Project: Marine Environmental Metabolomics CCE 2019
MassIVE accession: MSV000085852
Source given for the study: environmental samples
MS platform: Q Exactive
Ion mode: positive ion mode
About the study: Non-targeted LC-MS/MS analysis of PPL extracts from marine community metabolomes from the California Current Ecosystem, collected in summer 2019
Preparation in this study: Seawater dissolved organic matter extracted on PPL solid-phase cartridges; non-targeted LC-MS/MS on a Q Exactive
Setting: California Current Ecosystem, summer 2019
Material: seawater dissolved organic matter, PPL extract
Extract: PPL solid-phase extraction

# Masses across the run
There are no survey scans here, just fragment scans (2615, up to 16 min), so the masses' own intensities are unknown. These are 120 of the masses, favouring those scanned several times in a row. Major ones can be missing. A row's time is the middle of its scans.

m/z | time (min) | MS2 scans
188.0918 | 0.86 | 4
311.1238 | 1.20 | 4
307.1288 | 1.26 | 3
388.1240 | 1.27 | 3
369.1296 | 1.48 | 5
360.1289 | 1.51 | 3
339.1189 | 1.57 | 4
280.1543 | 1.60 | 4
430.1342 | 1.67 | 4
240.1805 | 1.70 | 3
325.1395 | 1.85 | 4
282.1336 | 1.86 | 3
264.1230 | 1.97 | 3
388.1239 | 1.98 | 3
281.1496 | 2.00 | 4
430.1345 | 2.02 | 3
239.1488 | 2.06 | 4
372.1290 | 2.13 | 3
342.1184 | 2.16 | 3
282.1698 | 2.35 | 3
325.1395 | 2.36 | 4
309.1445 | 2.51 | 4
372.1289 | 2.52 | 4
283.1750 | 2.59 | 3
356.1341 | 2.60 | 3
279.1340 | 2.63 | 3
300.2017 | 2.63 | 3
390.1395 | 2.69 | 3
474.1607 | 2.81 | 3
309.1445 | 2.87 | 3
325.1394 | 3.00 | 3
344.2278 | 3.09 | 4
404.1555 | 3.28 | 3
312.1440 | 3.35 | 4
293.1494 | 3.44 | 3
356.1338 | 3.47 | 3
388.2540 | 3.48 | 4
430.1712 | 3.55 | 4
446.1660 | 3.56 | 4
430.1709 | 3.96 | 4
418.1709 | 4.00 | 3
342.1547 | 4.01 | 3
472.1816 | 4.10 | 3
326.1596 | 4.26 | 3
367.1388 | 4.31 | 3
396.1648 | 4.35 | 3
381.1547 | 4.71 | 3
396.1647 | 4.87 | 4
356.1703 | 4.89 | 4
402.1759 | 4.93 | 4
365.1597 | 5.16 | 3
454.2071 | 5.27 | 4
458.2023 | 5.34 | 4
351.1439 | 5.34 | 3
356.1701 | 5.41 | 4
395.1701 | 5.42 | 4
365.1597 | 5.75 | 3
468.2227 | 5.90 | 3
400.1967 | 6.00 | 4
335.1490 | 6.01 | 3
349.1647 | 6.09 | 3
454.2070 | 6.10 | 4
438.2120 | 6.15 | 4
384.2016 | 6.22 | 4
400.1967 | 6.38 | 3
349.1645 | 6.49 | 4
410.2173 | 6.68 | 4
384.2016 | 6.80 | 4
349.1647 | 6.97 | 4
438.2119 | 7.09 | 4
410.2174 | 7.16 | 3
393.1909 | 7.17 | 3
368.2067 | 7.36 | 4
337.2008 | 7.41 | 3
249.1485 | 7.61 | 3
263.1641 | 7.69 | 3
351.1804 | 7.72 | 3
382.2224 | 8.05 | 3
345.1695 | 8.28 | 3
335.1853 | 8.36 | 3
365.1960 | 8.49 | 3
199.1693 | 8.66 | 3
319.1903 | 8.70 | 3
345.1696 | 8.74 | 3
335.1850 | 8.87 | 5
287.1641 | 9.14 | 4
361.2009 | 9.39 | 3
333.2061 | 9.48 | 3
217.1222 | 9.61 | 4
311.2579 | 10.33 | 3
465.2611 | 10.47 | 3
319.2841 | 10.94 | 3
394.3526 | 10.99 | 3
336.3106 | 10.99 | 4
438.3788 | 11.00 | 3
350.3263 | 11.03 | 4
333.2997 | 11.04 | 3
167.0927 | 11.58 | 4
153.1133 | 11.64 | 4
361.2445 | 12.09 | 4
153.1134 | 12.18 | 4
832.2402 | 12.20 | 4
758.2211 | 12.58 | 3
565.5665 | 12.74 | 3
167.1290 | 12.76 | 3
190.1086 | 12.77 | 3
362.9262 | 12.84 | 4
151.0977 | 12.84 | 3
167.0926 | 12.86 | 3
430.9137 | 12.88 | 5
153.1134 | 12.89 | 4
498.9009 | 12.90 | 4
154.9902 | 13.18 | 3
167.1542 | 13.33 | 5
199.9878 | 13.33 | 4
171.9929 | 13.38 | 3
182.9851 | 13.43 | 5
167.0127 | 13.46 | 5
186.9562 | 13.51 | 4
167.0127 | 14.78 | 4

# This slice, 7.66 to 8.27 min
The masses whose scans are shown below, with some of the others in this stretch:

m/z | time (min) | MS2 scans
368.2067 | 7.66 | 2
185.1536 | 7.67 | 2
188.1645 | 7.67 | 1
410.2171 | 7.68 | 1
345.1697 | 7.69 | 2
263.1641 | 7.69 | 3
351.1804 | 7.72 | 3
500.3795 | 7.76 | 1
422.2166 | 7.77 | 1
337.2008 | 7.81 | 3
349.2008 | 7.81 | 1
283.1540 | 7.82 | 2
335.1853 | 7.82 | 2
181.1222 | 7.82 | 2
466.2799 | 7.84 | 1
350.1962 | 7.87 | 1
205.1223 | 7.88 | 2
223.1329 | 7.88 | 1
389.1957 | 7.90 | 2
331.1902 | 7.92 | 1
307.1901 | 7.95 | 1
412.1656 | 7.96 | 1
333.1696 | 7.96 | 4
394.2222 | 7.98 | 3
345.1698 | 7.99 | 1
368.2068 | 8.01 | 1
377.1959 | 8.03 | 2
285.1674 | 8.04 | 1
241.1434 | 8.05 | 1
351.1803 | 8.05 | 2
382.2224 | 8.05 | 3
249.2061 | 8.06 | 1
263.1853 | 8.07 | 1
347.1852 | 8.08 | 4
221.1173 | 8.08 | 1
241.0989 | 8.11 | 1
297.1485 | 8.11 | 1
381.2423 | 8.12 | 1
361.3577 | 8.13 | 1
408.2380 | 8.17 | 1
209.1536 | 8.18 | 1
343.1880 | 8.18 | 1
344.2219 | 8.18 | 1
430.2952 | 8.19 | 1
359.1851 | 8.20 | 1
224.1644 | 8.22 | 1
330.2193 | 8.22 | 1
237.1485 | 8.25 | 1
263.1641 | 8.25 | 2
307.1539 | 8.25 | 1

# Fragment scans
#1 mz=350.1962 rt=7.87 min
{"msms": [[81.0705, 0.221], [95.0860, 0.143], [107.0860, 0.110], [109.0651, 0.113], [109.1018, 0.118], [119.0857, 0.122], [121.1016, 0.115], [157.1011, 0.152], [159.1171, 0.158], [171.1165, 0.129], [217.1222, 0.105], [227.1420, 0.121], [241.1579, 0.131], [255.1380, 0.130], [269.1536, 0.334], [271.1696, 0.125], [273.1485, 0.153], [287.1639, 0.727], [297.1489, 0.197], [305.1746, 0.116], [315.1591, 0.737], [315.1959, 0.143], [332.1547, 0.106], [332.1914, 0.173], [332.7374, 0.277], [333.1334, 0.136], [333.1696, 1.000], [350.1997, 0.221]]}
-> C19H28NO5+; most likely C19H24O5 as [M+NH4]+. No structure assigned. Confidence 0.96.
Peak formulas, by exact mass:
  81.0705: C6H9+
  95.0860: C7H11+
  107.0860: C8H11+
  109.0651: C7H9O+
  109.1018: C8H13+
  119.0857: C9H11+
  121.1016: C9H13+
  157.1011: C12H13+
  159.1171: C12H15+
  171.1165: C13H15+
  217.1222: C14H17O2+
  255.1380: C17H19O2+
  269.1536: C18H21O2+
  271.1696: C18H23O2+ (loss of CH5NO3)
  273.1485: C17H21O3+ (loss of C2H7NO2)
  297.1489: C19H21O3+ (loss of 2 H2O + NH3)
  305.1746: C18H25O4+ (loss of CH3NO)
  315.1591: C19H23O4+ (loss of H2O + NH3)
  333.1696: C19H25O5+ (loss of NH3)
  350.1997: precursor

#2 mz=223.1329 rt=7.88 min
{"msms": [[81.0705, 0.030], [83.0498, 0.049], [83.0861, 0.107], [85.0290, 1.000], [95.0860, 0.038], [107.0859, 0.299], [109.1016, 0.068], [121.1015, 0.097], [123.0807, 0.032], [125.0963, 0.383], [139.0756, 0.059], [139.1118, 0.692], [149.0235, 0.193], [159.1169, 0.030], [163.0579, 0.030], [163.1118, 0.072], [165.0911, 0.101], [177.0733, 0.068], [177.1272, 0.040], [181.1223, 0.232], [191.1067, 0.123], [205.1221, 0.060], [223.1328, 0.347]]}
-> Ion formula C13H19O3+; adduct and structure open. Confidence 1.00.
Peak formulas, by exact mass:
  83.0498: C5H7O+
  83.0861: C6H11+
  85.0290: C4H5O2+
  107.0859: C8H11+
  109.1016: C8H13+
  121.1015: C9H13+
  125.0963: C8H13O+ (loss of C5H6O2)
  139.0756: C8H11O2+ (loss of C5H8O)
  139.1118: C9H15O+ (loss of C4H4O2)
  163.1118: C11H15O+ (loss of C2H4O2)
  165.0911: C10H13O2+ (loss of C3H6O)
  177.1272: C12H17O+ (loss of CH2O2)
  181.1223: C11H17O2+ (loss of C2H2O)
  191.1067: C12H15O2+ (loss of CH4O)
  205.1221: C13H17O2+ (loss of H2O)
  223.1328: precursor

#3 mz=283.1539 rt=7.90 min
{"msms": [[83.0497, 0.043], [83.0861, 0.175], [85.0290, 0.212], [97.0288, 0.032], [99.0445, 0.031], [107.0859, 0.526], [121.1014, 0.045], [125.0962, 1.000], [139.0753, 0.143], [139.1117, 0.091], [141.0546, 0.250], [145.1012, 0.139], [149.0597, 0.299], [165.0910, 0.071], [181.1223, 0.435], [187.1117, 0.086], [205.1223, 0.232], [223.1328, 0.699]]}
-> C15H23O5+; most likely C15H22O5 as [M+H]+. No structure assigned. Confidence 0.89.
Peak formulas, by exact mass:
  83.0497: C5H7O+
  83.0861: C6H11+
  85.0290: C4H5O2+
  107.0859: C8H11+
  121.1014: C9H13+
  125.0962: C8H13O+
  139.0753: C8H11O2+
  139.1117: C9H15O+
  141.0546: C7H9O3+
  149.0597: C9H9O2+
  165.0910: C10H13O2+
  181.1223: C11H17O2+
  187.1117: C13H15O+
  205.1223: C13H17O2+ (loss of C2H6O3)
  223.1328: C13H19O3+ (loss of C2H4O2)

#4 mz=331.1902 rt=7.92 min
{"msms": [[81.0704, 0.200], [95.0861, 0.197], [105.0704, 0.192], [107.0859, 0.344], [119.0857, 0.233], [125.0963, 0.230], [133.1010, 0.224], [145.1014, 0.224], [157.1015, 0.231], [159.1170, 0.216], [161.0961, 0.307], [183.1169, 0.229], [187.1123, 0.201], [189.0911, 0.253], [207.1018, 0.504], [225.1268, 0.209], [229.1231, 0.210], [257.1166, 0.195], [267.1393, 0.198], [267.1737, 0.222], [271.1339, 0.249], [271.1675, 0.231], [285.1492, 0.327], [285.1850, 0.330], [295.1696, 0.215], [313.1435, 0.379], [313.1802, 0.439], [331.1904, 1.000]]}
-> Ion formula C20H27O4+; adduct and structure open. Confidence 1.00.
Peak formulas, by exact mass:
  81.0704: C6H9+
  95.0861: C7H11+
  105.0704: C8H9+
  107.0859: C8H11+
  119.0857: C9H11+
  125.0963: C8H13O+
  157.1015: C12H13+
  159.1170: C12H15+
  161.0961: C11H13O+
  183.1169: C14H15+
  187.1123: C13H15O+
  189.0911: C12H13O2+
  207.1018: C12H15O3+
  229.1231: C15H17O2+
  267.1393: C18H19O2+
  271.1339: C17H19O3+ (loss of C3H8O)
  285.1492: C18H21O3+ (loss of C2H6O)
  285.1850: C19H25O2+ (loss of CH2O2)
  295.1696: C20H23O2+ (loss of 2 H2O)
  313.1802: C20H25O3+ (loss of H2O)
  331.1904: precursor

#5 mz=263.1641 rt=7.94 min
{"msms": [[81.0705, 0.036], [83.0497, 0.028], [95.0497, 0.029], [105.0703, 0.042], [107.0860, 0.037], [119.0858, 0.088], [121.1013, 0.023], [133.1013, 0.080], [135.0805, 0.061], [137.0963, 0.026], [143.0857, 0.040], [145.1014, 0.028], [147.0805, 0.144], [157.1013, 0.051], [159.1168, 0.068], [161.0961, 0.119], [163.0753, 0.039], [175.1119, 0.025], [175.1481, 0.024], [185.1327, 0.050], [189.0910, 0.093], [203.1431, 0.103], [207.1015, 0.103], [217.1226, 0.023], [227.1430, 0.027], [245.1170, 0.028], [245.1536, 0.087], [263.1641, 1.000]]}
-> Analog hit: artemisinin | CC1CCC2C(C)C(=O)OC3OC4(C)CCC1C32OO4 | [M+H-H2O]+ | delta -1.9793 | +CH2 -O. That gives C16H23O3+. Treat the relationship as a lead only.
Peak formulas, by exact mass:
  81.0705: C6H9+
  95.0497: C6H7O+
  105.0703: C8H9+
  107.0860: C8H11+
  119.0858: C9H11+
  121.1013: C9H13+
  135.0805: C9H11O+
  143.0857: C11H11+
  147.0805: C10H11O+
  157.1013: C12H13+
  159.1168: C12H15+
  161.0961: C11H13O+
  175.1119: C12H15O+ (loss of C4H8O2)
  175.1481: C13H19+ (loss of C3H4O3)
  185.1327: C14H17+ (loss of C2H6O3)
  189.0910: C12H13O2+ (loss of C4H10O)
  203.1431: C14H19O+ (loss of C2H4O2)
  207.1015: C12H15O3+ (loss of C4H8)
  227.1430: C16H19O+ (loss of 2 H2O)
  245.1536: C16H21O2+ (loss of H2O)
  263.1641: precursor

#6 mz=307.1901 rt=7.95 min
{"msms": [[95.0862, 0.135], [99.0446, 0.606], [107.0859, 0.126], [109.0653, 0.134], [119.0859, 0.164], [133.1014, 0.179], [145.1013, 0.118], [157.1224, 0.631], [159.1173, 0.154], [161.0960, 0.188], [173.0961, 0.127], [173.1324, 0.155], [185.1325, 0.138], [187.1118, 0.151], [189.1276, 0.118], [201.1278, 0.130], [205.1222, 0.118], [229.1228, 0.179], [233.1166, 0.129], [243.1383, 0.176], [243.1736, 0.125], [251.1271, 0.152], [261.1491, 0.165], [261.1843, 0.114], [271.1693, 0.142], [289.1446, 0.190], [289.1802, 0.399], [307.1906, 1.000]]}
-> Ion formula C18H27O4+; adduct and structure open. Confidence 0.98.
Peak formulas, by exact mass:
  95.0862: C7H11+
  99.0446: C5H7O2+
  107.0859: C8H11+
  109.0653: C7H9O+
  119.0859: C9H11+
  157.1224: C9H17O2+
  159.1173: C12H15+
  161.0960: C11H13O+
  173.0961: C12H13O+
  173.1324: C13H17+
  185.1325: C14H17+
  187.1118: C13H15O+
  189.1276: C13H17O+
  201.1278: C14H17O+
  205.1222: C13H17O2+
  229.1228: C15H17O2+
  243.1383: C16H19O2+
  261.1491: C16H21O3+ (loss of C2H6O)
  271.1693: C18H23O2+ (loss of 2 H2O)
  289.1802: C18H25O3+ (loss of H2O)
  307.1906: precursor

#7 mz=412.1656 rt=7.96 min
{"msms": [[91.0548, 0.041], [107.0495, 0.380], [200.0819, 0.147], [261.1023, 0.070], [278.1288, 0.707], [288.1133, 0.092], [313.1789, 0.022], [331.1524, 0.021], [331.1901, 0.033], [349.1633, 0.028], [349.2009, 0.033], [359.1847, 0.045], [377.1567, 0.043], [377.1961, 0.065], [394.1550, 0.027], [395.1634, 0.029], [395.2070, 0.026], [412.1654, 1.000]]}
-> Formula C25H21N3O3, ion [M+H]+. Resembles Coelenteramide (n1cc(-c2ccc(O)cc2)nc(Cc2ccccc2)c1N=C(O)Cc1ccc(O)cc1) but not peak for peak; possibly an isomer.
Peak formulas, by exact mass:
  91.0548: C7H7+
  107.0495: C7H7O+
  200.0819: C11H10N3O+
  261.1023: C17H13N2O+
  278.1288: C17H16N3O+
  288.1133: C18H14N3O+
  394.1550: C25H20N3O2+ (loss of H2O)
  412.1654: precursor

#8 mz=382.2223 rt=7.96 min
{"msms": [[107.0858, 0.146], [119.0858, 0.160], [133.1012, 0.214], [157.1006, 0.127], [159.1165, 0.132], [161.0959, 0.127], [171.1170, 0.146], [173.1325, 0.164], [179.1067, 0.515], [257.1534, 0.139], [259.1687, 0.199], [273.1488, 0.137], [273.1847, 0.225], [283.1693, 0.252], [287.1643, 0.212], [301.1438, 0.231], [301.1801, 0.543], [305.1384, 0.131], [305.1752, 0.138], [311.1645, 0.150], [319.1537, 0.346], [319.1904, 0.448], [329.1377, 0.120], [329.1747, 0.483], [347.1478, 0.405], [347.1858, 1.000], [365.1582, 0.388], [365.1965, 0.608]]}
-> C20H32NO6+; most likely C20H28O6 as [M+NH4]+. No structure assigned. Confidence 0.97.
Peak formulas, by exact mass:
  107.0858: C8H11+
  119.0858: C9H11+
  157.1006: C12H13+
  159.1165: C12H15+
  161.0959: C11H13O+
  171.1170: C13H15+
  173.1325: C13H17+
  179.1067: C11H15O2+
  257.1534: C17H21O2+
  273.1488: C17H21O3+
  273.1847: C18H25O2+
  283.1693: C19H23O2+
  287.1643: C18H23O3+
  301.1438: C18H21O4+
  301.1801: C19H25O3+
  305.1384: C17H21O5+
  305.1752: C18H25O4+ (loss of C2H7NO2)
  311.1645: C20H23O3+
  319.1904: C19H27O4+ (loss of CH5NO2)
  329.1747: C20H25O4+ (loss of 2 H2O + NH3)
  347.1858: C20H27O5+ (loss of H2O + NH3)
  365.1965: C20H29O6+ (loss of NH3)

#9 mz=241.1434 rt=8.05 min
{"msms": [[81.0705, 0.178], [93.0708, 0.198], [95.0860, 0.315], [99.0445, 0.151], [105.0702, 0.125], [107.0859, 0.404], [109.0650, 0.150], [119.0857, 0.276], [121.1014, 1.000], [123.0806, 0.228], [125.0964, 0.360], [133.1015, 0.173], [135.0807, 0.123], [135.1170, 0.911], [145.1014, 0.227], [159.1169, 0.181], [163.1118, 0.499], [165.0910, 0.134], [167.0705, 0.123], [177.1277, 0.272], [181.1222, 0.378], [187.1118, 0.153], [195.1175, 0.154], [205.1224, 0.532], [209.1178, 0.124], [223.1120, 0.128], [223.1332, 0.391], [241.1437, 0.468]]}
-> C13H21O4+; most likely C13H20O4 as [M+H]+. No structure assigned. Confidence 0.95.
Peak formulas, by exact mass:
  81.0705: C6H9+
  93.0708: C7H9+
  95.0860: C7H11+
  99.0445: C5H7O2+
  105.0702: C8H9+
  107.0859: C8H11+
  109.0650: C7H9O+
  119.0857: C9H11+
  121.1014: C9H13+
  123.0806: C8H11O+
  125.0964: C8H13O+
  135.0807: C9H11O+
  135.1170: C10H15+
  159.1169: C12H15+
  163.1118: C11H15O+ (loss of C2H6O3)
  165.0910: C10H13O2+ (loss of C3H8O2)
  167.0705: C9H11O3+ (loss of C4H10O)
  177.1277: C12H17O+ (loss of CH2O2 + H2O)
  181.1222: C11H17O2+ (loss of C2H4O2)
  187.1118: C13H15O+ (loss of 3 H2O)
  205.1224: C13H17O2+ (loss of 2 H2O)
  209.1178: C12H17O3+ (loss of CH4O)
  223.1332: C13H19O3+ (loss of H2O)
  241.1437: precursor

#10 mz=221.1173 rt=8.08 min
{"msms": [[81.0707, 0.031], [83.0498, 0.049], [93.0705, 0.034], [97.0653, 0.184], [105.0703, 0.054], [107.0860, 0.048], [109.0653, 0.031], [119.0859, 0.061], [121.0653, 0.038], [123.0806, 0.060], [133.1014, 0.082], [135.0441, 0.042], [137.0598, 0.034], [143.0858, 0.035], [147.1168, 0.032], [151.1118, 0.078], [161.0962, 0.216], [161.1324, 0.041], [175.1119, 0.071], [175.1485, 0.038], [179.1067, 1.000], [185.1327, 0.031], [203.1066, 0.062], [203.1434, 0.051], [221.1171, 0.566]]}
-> Ion formula C13H17O3+; adduct and structure open. Confidence 1.00.
Peak formulas, by exact mass:
  83.0498: C5H7O+
  97.0653: C6H9O+
  105.0703: C8H9+
  107.0860: C8H11+
  119.0859: C9H11+
  123.0806: C8H11O+ (loss of C5H6O2)
  135.0441: C8H7O2+ (loss of C5H10O)
  151.1118: C10H15O+ (loss of C3H2O2)
  161.0962: C11H13O+ (loss of C2H4O2)
  175.1119: C12H15O+ (loss of CH2O2)
  179.1067: C11H15O2+ (loss of C2H2O)
  203.1066: C13H15O2+ (loss of H2O)
  221.1171: precursor

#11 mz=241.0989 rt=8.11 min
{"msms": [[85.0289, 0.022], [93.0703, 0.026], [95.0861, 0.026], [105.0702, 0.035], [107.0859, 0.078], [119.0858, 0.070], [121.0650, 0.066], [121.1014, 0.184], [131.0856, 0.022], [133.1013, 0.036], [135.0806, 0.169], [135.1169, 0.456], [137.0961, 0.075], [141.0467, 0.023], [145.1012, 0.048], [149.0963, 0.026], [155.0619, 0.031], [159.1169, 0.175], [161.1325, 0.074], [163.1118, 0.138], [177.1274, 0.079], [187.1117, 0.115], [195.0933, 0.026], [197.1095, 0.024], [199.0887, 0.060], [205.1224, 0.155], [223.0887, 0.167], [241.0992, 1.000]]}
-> Ion formula C13H18ClO2+; adduct and structure open. Confidence 0.99.
Peak formulas, by exact mass:
  85.0289: C4H5O2+
  93.0703: C7H9+
  95.0861: C7H11+
  105.0702: C8H9+
  107.0859: C8H11+
  119.0858: C9H11+
  121.0650: C8H9O+
  121.1014: C9H13+
  131.0856: C10H11+
  135.0806: C9H11O+
  135.1169: C10H15+
  137.0961: C9H13O+
  141.0467: C8H10Cl+
  149.0963: C10H13O+ (loss of C3H5ClO)
  155.0619: C9H12Cl+ (loss of C4H6O2)
  159.1169: C12H15+ (loss of CH3ClO2)
  161.1325: C12H17+ (loss of CHClO2)
  163.1118: C11H15O+ (loss of C2H3ClO)
  177.1274: C12H17O+ (loss of CHClO)
  187.1117: C13H15O+
  195.0933: C12H16Cl+ (loss of CH2O2)
  197.1095: C12H18Cl+ (loss of CO2)
  199.0887: C11H16ClO+ (loss of C2H2O)
  205.1224: C13H17O2+ (loss of HCl)
  223.0887: C13H16ClO+ (loss of H2O)
  241.0992: precursor

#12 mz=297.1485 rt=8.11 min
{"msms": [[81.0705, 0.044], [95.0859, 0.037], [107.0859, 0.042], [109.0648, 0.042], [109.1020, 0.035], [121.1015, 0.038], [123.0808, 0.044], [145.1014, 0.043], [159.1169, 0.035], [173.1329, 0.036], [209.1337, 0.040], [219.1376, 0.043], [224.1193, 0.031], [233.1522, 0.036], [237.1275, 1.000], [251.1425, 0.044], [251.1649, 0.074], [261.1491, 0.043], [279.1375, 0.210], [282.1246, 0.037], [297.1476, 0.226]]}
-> Ion formula C19H21O3+; adduct and structure open. Confidence 1.00.
Peak formulas, by exact mass:
  81.0705: C6H9+
  107.0859: C8H11+
  109.0648: C7H9O+
  123.0808: C8H11O+
  209.1337: C16H17+ (loss of C3H4O3)
  237.1275: C17H17O+ (loss of C2H4O2)
  297.1476: precursor

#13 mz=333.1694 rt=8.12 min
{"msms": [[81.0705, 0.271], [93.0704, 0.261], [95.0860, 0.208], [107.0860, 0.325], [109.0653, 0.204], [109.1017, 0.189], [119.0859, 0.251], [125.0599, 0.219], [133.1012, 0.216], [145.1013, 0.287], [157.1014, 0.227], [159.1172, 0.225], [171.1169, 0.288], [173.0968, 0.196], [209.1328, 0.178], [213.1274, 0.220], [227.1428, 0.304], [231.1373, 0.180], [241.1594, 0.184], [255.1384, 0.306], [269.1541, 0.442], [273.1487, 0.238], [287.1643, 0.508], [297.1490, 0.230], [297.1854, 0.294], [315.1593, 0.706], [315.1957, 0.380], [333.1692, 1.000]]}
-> Ion formula C19H25O5+; adduct and structure open. Confidence 1.00.
Peak formulas, by exact mass:
  81.0705: C6H9+
  93.0704: C7H9+
  95.0860: C7H11+
  107.0860: C8H11+
  109.0653: C7H9O+
  109.1017: C8H13+
  119.0859: C9H11+
  125.0599: C7H9O2+
  157.1014: C12H13+
  159.1172: C12H15+
  171.1169: C13H15+
  173.0968: C12H13O+
  209.1328: C16H17+
  213.1274: C15H17O+
  227.1428: C16H19O+
  241.1594: C17H21O+ (loss of C2H4O4)
  255.1384: C17H19O2+ (loss of C2H6O3)
  269.1541: C18H21O2+ (loss of CH2O2 + H2O)
  273.1487: C17H21O3+ (loss of C2H4O2)
  287.1643: C18H23O3+ (loss of CH2O2)
  297.1490: C19H21O3+ (loss of 2 H2O)
  315.1593: C19H23O4+ (loss of H2O)
  333.1692: precursor

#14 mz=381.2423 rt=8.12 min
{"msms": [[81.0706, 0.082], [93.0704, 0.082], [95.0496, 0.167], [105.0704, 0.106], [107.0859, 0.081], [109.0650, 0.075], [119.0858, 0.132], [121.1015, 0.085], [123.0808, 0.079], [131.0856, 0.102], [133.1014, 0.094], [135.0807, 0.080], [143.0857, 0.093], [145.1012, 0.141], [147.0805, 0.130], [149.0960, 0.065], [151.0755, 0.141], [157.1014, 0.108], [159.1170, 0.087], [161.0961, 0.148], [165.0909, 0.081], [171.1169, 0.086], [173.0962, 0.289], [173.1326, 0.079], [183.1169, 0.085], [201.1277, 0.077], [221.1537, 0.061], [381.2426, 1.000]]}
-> Ion formula C25H33O3+; adduct and structure open. Confidence 0.96.
Peak formulas, by exact mass:
  81.0706: C6H9+
  93.0704: C7H9+
  95.0496: C6H7O+
  105.0704: C8H9+
  107.0859: C8H11+
  109.0650: C7H9O+
  119.0858: C9H11+
  121.1015: C9H13+
  123.0808: C8H11O+
  131.0856: C10H11+
  135.0807: C9H11O+
  143.0857: C11H11+
  147.0805: C10H11O+
  149.0960: C10H13O+
  151.0755: C9H11O2+
  157.1014: C12H13+
  159.1170: C12H15+
  161.0961: C11H13O+
  165.0909: C10H13O2+
  171.1169: C13H15+
  173.0962: C12H13O+
  173.1326: C13H17+
  183.1169: C14H15+
  201.1277: C14H17O+
  221.1537: C14H21O2+
  381.2426: precursor

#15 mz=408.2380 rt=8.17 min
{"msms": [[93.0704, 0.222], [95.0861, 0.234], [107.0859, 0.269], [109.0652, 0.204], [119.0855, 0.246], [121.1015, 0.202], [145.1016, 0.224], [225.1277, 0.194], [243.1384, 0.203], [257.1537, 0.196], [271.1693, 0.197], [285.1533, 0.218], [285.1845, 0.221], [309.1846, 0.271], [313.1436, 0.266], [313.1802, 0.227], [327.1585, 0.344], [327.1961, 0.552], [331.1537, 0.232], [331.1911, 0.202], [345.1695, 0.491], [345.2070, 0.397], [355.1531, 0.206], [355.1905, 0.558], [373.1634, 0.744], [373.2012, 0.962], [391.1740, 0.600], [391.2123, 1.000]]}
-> C22H34NO6+; most likely C22H30O6 as [M+NH4]+. No structure assigned. Confidence 0.94.
Peak formulas, by exact mass:
  93.0704: C7H9+
  95.0861: C7H11+
  107.0859: C8H11+
  109.0652: C7H9O+
  119.0855: C9H11+
  121.1015: C9H13+
  243.1384: C16H19O2+
  257.1537: C17H21O2+
  271.1693: C18H23O2+
  313.1436: C19H21O4+
  313.1802: C20H25O3+
  327.1961: C21H27O3+
  331.1911: C20H27O4+ (loss of C2H7NO2)
  345.1695: C20H25O5+
  345.2070: C21H29O4+ (loss of CH5NO2)
  355.1905: C22H27O4+ (loss of 2 H2O + NH3)
  373.2012: C22H29O5+ (loss of H2O + NH3)
  391.2123: C22H31O6+ (loss of NH3)

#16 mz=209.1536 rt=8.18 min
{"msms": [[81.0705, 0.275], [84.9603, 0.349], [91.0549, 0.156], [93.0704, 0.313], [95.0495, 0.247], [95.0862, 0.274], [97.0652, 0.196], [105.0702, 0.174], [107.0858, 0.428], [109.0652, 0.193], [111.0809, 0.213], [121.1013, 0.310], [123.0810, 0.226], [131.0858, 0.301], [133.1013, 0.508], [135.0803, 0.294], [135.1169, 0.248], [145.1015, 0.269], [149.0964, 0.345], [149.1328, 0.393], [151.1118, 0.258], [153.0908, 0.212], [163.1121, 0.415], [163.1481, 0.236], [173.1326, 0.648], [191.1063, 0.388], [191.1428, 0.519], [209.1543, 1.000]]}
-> Ion formula C13H21O2+; adduct and structure open. Confidence 1.00.
Peak formulas, by exact mass:
  81.0705: C6H9+
  91.0549: C7H7+
  93.0704: C7H9+
  95.0495: C6H7O+
  95.0862: C7H11+
  97.0652: C6H9O+
  105.0702: C8H9+
  107.0858: C8H11+
  109.0652: C7H9O+
  111.0809: C7H11O+ (loss of C6H10O)
  121.1013: C9H13+ (loss of C4H8O2)
  123.0810: C8H11O+ (loss of C5H10O)
  131.0858: C10H11+
  135.0803: C9H11O+ (loss of C4H10O)
  135.1169: C10H15+ (loss of C3H6O2)
  149.0964: C10H13O+ (loss of C3H8O)
  149.1328: C11H17+ (loss of C2H4O2)
  151.1118: C10H15O+ (loss of C3H6O)
  153.0908: C9H13O2+ (loss of C4H8)
  163.1121: C11H15O+ (loss of C2H6O)
  163.1481: C12H19+ (loss of CH2O2)
  173.1326: C13H17+ (loss of 2 H2O)
  191.1428: C13H19O+ (loss of H2O)
  209.1543: precursor

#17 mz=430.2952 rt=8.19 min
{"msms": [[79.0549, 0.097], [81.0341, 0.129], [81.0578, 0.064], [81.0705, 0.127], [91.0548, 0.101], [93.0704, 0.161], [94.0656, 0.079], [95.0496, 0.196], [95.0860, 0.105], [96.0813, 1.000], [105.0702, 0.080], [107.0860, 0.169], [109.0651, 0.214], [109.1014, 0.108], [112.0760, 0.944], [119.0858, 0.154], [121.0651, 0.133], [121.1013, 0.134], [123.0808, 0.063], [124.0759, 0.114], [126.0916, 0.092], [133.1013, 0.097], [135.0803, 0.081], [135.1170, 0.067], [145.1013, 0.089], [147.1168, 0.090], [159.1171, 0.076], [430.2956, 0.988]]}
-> Ion formula C26H40NO4+; adduct and structure open. Confidence 1.00.
Peak formulas, by exact mass:
  79.0549: C6H7+
  81.0341: C5H5O+
  81.0705: C6H9+
  91.0548: C7H7+
  93.0704: C7H9+
  94.0656: C6H8N+
  95.0496: C6H7O+
  95.0860: C7H11+
  96.0813: C6H10N+
  105.0702: C8H9+
  107.0860: C8H11+
  109.0651: C7H9O+
  109.1014: C8H13+
  112.0760: C6H10NO+
  119.0858: C9H11+
  121.0651: C8H9O+
  121.1013: C9H13+
  123.0808: C8H11O+
  124.0759: C7H10NO+
  126.0916: C7H12NO+
  135.0803: C9H11O+
  135.1170: C10H15+
  147.1168: C11H15+
  159.1171: C12H15+
  430.2956: precursor

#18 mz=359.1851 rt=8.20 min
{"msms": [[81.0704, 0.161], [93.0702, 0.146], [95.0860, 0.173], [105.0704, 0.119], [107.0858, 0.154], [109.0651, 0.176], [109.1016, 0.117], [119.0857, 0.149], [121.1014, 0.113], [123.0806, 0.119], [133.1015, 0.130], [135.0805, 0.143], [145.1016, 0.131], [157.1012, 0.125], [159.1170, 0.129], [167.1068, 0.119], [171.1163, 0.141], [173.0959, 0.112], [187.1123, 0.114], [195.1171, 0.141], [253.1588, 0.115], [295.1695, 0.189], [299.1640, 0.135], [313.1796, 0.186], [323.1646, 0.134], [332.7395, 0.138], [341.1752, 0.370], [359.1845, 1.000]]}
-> Ion formula C21H27O5+; adduct and structure open. Confidence 1.00.
Peak formulas, by exact mass:
  81.0704: C6H9+
  93.0702: C7H9+
  95.0860: C7H11+
  105.0704: C8H9+
  107.0858: C8H11+
  109.0651: C7H9O+
  109.1016: C8H13+
  119.0857: C9H11+
  121.1014: C9H13+
  123.0806: C8H11O+
  135.0805: C9H11O+
  157.1012: C12H13+
  159.1170: C12H15+
  167.1068: C10H15O2+
  171.1163: C13H15+
  173.0959: C12H13O+
  187.1123: C13H15O+
  195.1171: C15H15+
  253.1588: C18H21O+
  295.1695: C20H23O2+ (loss of CH2O2 + H2O)
  299.1640: C19H23O3+ (loss of C2H4O2)
  323.1646: C21H23O3+ (loss of 2 H2O)
  341.1752: C21H25O4+ (loss of H2O)
  359.1845: precursor

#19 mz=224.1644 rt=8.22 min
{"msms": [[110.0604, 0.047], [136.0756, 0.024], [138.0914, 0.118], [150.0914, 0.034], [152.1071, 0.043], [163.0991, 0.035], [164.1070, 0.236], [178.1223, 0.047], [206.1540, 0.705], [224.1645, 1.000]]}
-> C13H22NO2+; most likely C13H21NO2 as [M+H]+. No structure assigned. Confidence 0.84.
Peak formulas, by exact mass:
  110.0604: C6H8NO+
  138.0914: C8H12NO+ (loss of C5H10O)
  150.0914: C9H12NO+ (loss of C4H10O)
  152.1071: C9H14NO+ (loss of C4H8O)
  164.1070: C10H14NO+ (loss of C3H8O)
  178.1223: C11H16NO+ (loss of C2H6O)
  206.1540: C13H20NO+ (loss of H2O)
  224.1645: precursor

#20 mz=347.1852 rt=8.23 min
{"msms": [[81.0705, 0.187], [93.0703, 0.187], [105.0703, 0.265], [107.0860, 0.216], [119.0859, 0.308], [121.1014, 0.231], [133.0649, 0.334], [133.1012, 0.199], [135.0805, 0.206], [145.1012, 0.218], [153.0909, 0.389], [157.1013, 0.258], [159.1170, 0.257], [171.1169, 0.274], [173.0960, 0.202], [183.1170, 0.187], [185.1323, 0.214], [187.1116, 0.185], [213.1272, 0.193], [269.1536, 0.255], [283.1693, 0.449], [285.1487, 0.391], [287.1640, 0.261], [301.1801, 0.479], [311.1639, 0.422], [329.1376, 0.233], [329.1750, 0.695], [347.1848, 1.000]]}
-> Ion formula C20H27O5+; adduct and structure open. Confidence 1.00.
Peak formulas, by exact mass:
  81.0705: C6H9+
  93.0703: C7H9+
  105.0703: C8H9+
  107.0860: C8H11+
  119.0859: C9H11+
  121.1014: C9H13+
  133.0649: C9H9O+
  135.0805: C9H11O+
  153.0909: C9H13O2+
  157.1013: C12H13+
  159.1170: C12H15+
  171.1169: C13H15+
  173.0960: C12H13O+
  183.1170: C14H15+
  185.1323: C14H17+
  187.1116: C13H15O+
  213.1272: C15H17O+
  269.1536: C18H21O2+ (loss of C2H6O3)
  283.1693: C19H23O2+ (loss of CH2O2 + H2O)
  285.1487: C18H21O3+ (loss of C2H6O2)
  287.1640: C18H23O3+ (loss of C2H4O2)
  301.1801: C19H25O3+ (loss of CH2O2)
  329.1750: C20H25O4+ (loss of H2O)
  347.1848: precursor

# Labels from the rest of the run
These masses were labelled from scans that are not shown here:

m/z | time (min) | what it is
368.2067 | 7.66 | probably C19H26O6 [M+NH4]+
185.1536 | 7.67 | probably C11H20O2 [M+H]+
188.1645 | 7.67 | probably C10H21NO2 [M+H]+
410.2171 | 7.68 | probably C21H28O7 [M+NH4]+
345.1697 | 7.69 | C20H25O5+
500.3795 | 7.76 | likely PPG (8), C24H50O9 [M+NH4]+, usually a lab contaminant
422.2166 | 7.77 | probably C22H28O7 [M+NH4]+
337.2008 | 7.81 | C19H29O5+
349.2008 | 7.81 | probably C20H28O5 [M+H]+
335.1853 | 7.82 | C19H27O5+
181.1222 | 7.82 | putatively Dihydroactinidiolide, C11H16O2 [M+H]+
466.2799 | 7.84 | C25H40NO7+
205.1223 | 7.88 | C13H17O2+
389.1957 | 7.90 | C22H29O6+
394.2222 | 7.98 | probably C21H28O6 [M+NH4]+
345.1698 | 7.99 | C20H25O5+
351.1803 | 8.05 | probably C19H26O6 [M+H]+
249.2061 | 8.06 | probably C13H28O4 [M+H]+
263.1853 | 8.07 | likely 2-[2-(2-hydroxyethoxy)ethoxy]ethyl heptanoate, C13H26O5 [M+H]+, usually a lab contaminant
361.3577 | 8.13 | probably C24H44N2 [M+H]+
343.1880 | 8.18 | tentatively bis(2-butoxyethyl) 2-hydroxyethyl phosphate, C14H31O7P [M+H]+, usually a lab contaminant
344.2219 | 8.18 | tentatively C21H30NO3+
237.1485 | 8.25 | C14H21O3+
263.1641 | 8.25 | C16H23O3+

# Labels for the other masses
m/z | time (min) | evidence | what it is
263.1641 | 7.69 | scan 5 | C16H23O3+
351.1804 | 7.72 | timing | probably [M+H]+ of the molecule that gives 368.2067 (C19H26O6)
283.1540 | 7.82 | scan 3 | probably C15H22O5 [M+H]+
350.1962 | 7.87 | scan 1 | probably C19H24O5 [M+NH4]+
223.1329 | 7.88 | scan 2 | C13H19O3+
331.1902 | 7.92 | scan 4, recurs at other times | C20H27O4+ (perhaps background, or a peak's tail)
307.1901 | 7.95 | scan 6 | C18H27O4+
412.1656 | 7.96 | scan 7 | tentatively Coelenteramide or an isomer, C25H21N3O3 [M+H]+
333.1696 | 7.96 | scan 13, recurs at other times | C19H25O5+ (perhaps background, or a peak's tail)
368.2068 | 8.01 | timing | probably [M+NH4]+ of the molecule that gives 351.1803 (C19H26O6)
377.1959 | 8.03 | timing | probably [M+H]+ of the molecule that gives 394.2222 (C21H28O6)
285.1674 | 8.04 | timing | probably [M+Na]+ of the molecule that gives 263.1853 (C13H26O5), usually a lab contaminant
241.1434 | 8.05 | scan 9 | probably C13H20O4 [M+H]+
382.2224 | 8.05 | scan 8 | probably C20H28O6 [M+NH4]+
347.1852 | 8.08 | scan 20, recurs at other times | C20H27O5+ (perhaps background, or a peak's tail)
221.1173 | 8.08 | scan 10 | C13H17O3+
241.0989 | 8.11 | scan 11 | C13H18ClO2+
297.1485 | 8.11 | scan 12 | C19H21O3+
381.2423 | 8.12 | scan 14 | C25H33O3+
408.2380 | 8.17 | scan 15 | probably C22H30O6 [M+NH4]+
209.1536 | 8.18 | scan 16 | C13H21O2+
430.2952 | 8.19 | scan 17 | C26H40NO4+
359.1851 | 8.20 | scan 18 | C21H27O5+
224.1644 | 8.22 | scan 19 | probably C13H21NO2 [M+H]+
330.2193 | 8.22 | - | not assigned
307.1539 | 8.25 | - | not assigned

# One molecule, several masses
- At 7.66 min, 2 masses probably come from one molecule, C19H26O6: 368.2067 [M+NH4]+ and 351.1804 [M+H]+.
- At 7.98 min, 2 masses probably come from one molecule, C21H28O6: 394.2222 [M+NH4]+ and 377.1959 [M+H]+.
- At 8.05 min, 2 masses probably come from one molecule, C19H26O6: 351.1803 [M+H]+ and 368.2068 [M+NH4]+.
- At 8.07 min, 2 masses probably come from one molecule, likely 2-[2-(2-hydroxyethoxy)ethoxy]ethyl heptanoate (C13H26O5), usually a lab contaminant: 263.1853 [M+H]+ and 285.1674 [M+Na]+.